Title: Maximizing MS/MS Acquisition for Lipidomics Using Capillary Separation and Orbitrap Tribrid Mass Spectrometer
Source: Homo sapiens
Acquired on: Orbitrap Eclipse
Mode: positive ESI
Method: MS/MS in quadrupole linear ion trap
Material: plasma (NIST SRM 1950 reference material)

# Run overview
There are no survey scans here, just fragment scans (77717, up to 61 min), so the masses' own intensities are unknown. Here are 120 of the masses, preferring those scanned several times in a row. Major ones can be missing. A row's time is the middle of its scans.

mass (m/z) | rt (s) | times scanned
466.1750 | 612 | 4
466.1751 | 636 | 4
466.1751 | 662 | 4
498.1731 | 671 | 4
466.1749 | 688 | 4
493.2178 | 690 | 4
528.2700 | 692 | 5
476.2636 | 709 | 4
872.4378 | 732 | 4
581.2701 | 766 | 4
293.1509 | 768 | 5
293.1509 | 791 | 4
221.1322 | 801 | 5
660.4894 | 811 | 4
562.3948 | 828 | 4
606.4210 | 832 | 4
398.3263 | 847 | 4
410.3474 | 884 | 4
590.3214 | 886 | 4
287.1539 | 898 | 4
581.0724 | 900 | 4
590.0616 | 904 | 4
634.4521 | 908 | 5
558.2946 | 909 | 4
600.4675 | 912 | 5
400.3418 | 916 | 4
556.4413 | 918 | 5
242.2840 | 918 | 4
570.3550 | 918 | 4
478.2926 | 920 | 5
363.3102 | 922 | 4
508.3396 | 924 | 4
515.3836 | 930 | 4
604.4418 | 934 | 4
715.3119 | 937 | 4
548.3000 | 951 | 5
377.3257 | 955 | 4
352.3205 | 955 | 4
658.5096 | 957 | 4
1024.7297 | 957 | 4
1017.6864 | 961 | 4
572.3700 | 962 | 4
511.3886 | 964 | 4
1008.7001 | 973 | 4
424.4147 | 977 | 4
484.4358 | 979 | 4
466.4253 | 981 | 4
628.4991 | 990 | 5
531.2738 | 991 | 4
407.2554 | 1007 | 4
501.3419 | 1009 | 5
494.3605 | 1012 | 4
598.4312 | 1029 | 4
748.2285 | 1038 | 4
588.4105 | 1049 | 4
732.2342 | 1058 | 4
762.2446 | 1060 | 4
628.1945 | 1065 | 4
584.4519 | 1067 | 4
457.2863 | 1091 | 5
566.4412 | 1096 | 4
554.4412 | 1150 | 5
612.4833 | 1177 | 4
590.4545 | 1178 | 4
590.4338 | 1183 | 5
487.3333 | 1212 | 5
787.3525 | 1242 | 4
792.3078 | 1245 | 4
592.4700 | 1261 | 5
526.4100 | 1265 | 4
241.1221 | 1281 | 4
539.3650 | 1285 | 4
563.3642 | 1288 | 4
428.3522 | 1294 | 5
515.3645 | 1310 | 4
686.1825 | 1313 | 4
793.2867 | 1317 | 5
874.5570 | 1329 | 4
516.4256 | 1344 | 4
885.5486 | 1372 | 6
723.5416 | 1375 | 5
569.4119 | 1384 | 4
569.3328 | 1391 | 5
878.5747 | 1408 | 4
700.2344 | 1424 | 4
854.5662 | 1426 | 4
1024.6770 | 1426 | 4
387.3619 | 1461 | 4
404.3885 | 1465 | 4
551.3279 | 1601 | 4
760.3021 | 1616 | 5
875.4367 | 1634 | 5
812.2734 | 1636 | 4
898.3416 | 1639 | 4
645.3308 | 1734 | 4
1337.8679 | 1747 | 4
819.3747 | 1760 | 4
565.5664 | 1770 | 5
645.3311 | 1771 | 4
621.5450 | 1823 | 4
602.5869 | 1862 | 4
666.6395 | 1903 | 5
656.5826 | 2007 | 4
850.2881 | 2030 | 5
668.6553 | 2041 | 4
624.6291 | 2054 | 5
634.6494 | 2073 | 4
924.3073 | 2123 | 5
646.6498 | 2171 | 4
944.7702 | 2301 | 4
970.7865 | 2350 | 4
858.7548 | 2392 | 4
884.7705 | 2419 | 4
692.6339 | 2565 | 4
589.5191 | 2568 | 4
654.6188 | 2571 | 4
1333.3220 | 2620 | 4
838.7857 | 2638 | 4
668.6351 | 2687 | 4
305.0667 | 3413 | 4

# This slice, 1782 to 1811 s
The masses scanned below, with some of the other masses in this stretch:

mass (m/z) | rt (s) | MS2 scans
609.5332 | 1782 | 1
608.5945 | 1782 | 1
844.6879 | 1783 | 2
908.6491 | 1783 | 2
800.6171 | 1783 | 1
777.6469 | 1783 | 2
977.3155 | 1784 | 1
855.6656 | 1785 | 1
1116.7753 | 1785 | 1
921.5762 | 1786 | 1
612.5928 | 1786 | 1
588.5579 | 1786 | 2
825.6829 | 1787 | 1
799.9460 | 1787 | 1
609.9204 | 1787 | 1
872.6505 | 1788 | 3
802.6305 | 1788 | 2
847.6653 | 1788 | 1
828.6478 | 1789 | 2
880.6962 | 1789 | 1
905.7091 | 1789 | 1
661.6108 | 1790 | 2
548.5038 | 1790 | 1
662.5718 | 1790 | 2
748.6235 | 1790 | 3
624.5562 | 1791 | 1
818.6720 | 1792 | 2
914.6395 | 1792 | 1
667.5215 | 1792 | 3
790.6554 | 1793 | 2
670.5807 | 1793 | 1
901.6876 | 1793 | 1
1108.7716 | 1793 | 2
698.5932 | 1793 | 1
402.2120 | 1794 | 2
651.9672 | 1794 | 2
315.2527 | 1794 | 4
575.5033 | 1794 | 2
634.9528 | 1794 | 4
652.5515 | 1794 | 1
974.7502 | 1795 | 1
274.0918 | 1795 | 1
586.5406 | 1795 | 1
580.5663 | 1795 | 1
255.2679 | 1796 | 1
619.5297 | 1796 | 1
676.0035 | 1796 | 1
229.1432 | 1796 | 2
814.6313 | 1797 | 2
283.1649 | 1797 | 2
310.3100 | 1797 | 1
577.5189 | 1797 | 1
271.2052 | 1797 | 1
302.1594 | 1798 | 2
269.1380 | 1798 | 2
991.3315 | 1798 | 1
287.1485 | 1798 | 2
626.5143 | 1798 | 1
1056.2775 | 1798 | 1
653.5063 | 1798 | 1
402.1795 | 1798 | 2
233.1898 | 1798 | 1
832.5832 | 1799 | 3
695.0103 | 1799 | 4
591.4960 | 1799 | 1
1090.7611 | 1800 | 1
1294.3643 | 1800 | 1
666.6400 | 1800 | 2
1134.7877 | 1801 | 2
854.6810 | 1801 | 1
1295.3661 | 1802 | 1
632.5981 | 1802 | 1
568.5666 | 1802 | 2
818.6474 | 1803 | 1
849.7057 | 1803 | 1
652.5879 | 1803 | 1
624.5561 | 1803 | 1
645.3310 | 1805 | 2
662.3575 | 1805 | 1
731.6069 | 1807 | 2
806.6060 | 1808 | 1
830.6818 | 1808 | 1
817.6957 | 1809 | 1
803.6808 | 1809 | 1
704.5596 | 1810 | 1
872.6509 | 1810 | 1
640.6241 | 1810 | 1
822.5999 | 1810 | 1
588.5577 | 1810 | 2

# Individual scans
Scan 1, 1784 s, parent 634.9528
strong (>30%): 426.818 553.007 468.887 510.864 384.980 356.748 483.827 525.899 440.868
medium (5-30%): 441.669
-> Likely inorganic or metal-containing ion.

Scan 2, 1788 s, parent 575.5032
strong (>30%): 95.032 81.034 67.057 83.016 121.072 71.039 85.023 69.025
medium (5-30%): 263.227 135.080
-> No confident formula. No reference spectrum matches.

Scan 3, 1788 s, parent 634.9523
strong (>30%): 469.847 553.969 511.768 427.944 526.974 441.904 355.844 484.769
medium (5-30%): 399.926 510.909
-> Likely inorganic or metal-containing ion.

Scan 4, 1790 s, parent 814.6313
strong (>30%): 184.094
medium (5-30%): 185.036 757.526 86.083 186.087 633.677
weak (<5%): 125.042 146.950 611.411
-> Ion formula probably C46H89NO8P+. This ion alone may not settle the call.

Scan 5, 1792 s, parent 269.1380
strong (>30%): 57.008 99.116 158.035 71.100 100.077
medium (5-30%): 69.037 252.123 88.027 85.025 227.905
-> No confident formula. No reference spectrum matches.

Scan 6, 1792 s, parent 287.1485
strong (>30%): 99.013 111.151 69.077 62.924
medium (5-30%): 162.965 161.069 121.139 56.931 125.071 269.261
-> No confident formula. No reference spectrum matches.

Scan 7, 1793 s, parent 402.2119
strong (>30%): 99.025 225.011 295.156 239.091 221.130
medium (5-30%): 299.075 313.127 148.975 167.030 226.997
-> Likely siloxane background ion. This scan alone may not settle the call.

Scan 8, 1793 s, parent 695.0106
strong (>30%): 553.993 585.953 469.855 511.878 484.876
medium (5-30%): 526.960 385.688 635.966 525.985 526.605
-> Likely inorganic or metal-containing ion.

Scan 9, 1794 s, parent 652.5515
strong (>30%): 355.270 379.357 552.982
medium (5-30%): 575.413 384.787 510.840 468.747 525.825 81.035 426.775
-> Ion formula probably C39H74NO6+.

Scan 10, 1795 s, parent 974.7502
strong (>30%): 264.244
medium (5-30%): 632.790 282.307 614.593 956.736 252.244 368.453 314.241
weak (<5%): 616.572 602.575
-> Tentatively the lipid Hex2Cer 42:1;O2 (C54H103NO13, [M+H]+).
Annotated peaks:
  m/z 956.736 C54H102NO12+

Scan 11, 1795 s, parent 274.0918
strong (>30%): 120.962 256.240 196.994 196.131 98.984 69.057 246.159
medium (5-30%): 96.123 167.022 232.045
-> Neutral losses: C3H6 to 232.045. No confident formula. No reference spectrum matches.

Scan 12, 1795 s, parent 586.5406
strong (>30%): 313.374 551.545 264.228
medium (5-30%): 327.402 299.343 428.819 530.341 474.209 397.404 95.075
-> Ion formula probably C35H72NO5+. Some main peaks are unassigned, so the spectrum may be mixed.

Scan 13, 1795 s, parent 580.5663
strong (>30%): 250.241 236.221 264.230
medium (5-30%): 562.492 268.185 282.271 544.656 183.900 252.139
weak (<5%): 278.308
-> Ion formula probably C37H74NO3+. This scan alone may not settle the call. Some main peaks are unassigned, so the spectrum may be mixed.

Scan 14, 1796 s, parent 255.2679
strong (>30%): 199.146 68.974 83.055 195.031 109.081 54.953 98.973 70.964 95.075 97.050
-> No confident formula. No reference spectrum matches.

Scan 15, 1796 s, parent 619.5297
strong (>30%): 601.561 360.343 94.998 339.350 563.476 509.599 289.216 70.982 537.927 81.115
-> Ion formula probably C39H71O5+. This ion alone may not settle the call.

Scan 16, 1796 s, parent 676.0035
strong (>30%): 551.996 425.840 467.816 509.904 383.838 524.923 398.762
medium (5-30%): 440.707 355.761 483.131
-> Likely inorganic or metal-containing ion.

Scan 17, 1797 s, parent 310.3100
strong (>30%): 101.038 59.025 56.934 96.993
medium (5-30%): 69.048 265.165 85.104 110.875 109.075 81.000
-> Ion formula probably C20H40NO+. This scan alone may not settle the call. Some main peaks are unassigned, so the spectrum may be mixed.

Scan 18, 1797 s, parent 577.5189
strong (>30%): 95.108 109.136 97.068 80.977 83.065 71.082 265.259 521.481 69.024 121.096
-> Ion formula probably C37H69O4+.

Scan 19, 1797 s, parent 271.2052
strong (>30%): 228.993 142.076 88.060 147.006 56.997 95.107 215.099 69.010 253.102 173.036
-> No confident formula. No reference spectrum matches.

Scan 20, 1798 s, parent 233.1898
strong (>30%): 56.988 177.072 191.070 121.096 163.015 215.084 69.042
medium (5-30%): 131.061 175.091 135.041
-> No confident formula. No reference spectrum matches.

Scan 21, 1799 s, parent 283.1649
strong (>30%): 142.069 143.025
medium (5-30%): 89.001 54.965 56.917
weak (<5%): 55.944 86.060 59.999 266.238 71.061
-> Ion formula probably C14H23N2O4+. This scan alone may not settle the call. Some main peaks are unassigned, so the spectrum may be mixed.

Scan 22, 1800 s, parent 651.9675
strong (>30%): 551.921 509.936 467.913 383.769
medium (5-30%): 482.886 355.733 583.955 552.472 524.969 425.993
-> Likely inorganic or metal-containing ion.

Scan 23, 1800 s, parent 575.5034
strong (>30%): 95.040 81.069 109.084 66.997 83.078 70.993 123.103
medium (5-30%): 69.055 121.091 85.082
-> Ion formula probably C37H67O4+.

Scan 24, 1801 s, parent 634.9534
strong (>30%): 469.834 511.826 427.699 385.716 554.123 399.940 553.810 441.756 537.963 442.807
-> Likely inorganic or metal-containing ion.

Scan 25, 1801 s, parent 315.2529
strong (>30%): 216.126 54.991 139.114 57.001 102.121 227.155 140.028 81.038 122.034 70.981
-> Ion formula probably C18H35O4+. Some main peaks are unassigned, so the spectrum may be mixed.

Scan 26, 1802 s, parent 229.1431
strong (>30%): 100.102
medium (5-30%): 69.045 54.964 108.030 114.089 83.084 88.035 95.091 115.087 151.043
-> Neutral losses: C6H10O4 to 83.084. No confident formula. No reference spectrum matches.

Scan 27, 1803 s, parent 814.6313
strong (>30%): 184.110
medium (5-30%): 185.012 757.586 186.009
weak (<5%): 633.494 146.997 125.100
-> Ion formula probably C46H89NO8P+.
Annotated peaks:
  m/z 184.110 C6H19NO3P+

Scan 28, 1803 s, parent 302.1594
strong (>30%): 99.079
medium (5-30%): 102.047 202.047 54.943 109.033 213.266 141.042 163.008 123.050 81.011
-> The ion is C14H24NO6+. This scan alone may not settle the call.

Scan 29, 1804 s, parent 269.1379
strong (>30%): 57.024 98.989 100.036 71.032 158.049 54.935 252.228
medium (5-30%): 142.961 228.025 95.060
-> No confident formula. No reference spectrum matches.

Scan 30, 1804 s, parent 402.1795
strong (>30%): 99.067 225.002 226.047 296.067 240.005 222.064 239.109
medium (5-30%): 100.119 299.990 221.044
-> No confident formula. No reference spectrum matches.

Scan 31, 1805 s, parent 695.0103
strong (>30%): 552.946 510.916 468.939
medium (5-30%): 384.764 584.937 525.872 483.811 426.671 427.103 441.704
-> Likely inorganic or metal-containing ion.

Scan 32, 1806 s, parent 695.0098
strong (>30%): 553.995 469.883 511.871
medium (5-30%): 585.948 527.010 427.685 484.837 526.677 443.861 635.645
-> Likely inorganic or metal-containing ion.

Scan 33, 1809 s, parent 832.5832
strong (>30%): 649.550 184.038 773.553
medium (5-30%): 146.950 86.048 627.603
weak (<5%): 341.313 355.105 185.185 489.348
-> C46H84NNaO8P+; most likely C46H84NO8P as [M+Na]+. No structure assigned. Likely class: Glycerophospholipids. This scan alone may not settle the call.
Annotated peaks:
  m/z 184.038 C11H6NO2+
  m/z 627.603 C41H80NaO2+

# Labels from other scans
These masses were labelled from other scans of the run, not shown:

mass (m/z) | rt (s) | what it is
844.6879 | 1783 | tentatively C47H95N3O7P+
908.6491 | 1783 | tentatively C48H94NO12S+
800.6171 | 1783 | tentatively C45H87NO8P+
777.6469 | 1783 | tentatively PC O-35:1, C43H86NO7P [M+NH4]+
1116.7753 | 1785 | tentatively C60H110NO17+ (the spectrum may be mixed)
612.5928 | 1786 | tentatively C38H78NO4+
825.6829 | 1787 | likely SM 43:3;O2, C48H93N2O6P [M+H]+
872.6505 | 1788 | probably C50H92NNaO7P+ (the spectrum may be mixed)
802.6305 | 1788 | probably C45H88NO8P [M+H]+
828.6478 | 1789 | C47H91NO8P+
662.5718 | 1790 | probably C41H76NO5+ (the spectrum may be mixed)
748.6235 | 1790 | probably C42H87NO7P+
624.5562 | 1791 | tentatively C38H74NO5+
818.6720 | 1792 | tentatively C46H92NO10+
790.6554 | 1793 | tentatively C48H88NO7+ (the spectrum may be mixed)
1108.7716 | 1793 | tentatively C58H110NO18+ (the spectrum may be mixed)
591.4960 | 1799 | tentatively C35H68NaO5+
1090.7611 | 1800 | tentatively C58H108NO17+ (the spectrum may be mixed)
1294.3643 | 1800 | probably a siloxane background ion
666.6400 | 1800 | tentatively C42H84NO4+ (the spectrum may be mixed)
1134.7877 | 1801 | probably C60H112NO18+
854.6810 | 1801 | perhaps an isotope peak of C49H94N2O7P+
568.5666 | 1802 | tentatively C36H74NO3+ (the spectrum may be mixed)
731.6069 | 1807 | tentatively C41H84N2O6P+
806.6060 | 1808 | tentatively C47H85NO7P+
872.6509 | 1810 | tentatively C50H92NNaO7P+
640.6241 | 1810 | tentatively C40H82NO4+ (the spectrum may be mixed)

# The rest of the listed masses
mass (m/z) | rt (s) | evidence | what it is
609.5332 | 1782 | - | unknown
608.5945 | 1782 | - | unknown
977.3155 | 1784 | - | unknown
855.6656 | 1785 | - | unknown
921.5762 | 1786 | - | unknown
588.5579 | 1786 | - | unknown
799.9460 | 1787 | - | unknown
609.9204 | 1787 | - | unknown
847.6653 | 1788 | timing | probably [M+Na]+ of the molecule that gives 825.6829 (likely SM 43:3;O2)
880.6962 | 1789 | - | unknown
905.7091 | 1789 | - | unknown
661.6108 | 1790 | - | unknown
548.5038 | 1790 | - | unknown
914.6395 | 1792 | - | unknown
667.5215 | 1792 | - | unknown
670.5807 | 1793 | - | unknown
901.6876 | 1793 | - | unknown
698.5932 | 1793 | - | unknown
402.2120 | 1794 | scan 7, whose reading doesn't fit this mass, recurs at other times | unknown (perhaps background, or a peak's tail)
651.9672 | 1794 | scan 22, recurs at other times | probably an inorganic or metal-containing ion (perhaps background, or a peak's tail)
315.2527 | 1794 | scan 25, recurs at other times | tentatively C18H35O4+ (the spectrum may be mixed) (perhaps background, or a peak's tail)
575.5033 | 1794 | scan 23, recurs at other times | tentatively C37H67O4+ (perhaps background, or a peak's tail)
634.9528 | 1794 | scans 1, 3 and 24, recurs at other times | probably an inorganic or metal-containing ion (perhaps background, or a peak's tail)
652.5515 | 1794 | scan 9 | tentatively C39H74NO6+
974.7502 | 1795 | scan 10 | tentatively Hex2Cer 42:1;O2, C54H103NO13 [M+H]+
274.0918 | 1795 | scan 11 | unknown
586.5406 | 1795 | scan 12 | tentatively C35H72NO5+ (the spectrum may be mixed)
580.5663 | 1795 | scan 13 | tentatively C37H74NO3+ (the spectrum may be mixed)
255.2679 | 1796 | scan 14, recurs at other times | unknown (perhaps background, or a peak's tail)
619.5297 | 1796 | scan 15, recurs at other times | tentatively C39H71O5+ (perhaps background, or a peak's tail)
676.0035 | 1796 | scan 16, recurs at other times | probably an inorganic or metal-containing ion (perhaps background, or a peak's tail)
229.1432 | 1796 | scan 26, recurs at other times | unknown (perhaps background, or a peak's tail)
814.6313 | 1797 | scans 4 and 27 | tentatively C46H89NO8P+
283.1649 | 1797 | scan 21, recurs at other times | tentatively C14H23N2O4+ (the spectrum may be mixed) (perhaps background, or a peak's tail)
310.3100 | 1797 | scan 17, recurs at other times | tentatively C20H40NO+ (the spectrum may be mixed) (perhaps background, or a peak's tail)
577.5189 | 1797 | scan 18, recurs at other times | tentatively C37H69O4+ (perhaps background, or a peak's tail)
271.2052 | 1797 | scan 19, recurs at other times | unknown (perhaps background, or a peak's tail)
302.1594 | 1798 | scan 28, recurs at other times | probably C14H24NO6+ (perhaps background, or a peak's tail)
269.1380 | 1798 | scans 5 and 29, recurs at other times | unknown (perhaps background, or a peak's tail)
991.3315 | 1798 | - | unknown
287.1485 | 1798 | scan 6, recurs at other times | unknown (perhaps background, or a peak's tail)
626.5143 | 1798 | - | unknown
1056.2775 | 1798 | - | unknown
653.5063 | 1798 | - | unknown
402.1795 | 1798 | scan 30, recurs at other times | unknown (perhaps background, or a peak's tail)
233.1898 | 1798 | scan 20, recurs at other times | unknown (perhaps background, or a peak's tail)
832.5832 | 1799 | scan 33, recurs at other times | probably C46H84NO8P [M+Na]+ (perhaps background, or a peak's tail)
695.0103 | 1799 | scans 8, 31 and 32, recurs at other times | probably an inorganic or metal-containing ion (perhaps background, or a peak's tail)
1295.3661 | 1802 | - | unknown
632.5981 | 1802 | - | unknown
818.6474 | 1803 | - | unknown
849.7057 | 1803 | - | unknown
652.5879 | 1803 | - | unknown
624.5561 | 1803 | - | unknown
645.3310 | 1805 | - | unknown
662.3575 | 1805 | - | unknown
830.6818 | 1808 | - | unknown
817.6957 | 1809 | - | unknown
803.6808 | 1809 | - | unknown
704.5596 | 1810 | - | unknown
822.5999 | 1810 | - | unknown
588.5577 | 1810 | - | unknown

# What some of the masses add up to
- At 1787 s, 2 masses probably come from one molecule, likely SM 43:3;O2 (C48H93N2O6P): 825.6829 [M+H]+ and 847.6653 [M+Na]+.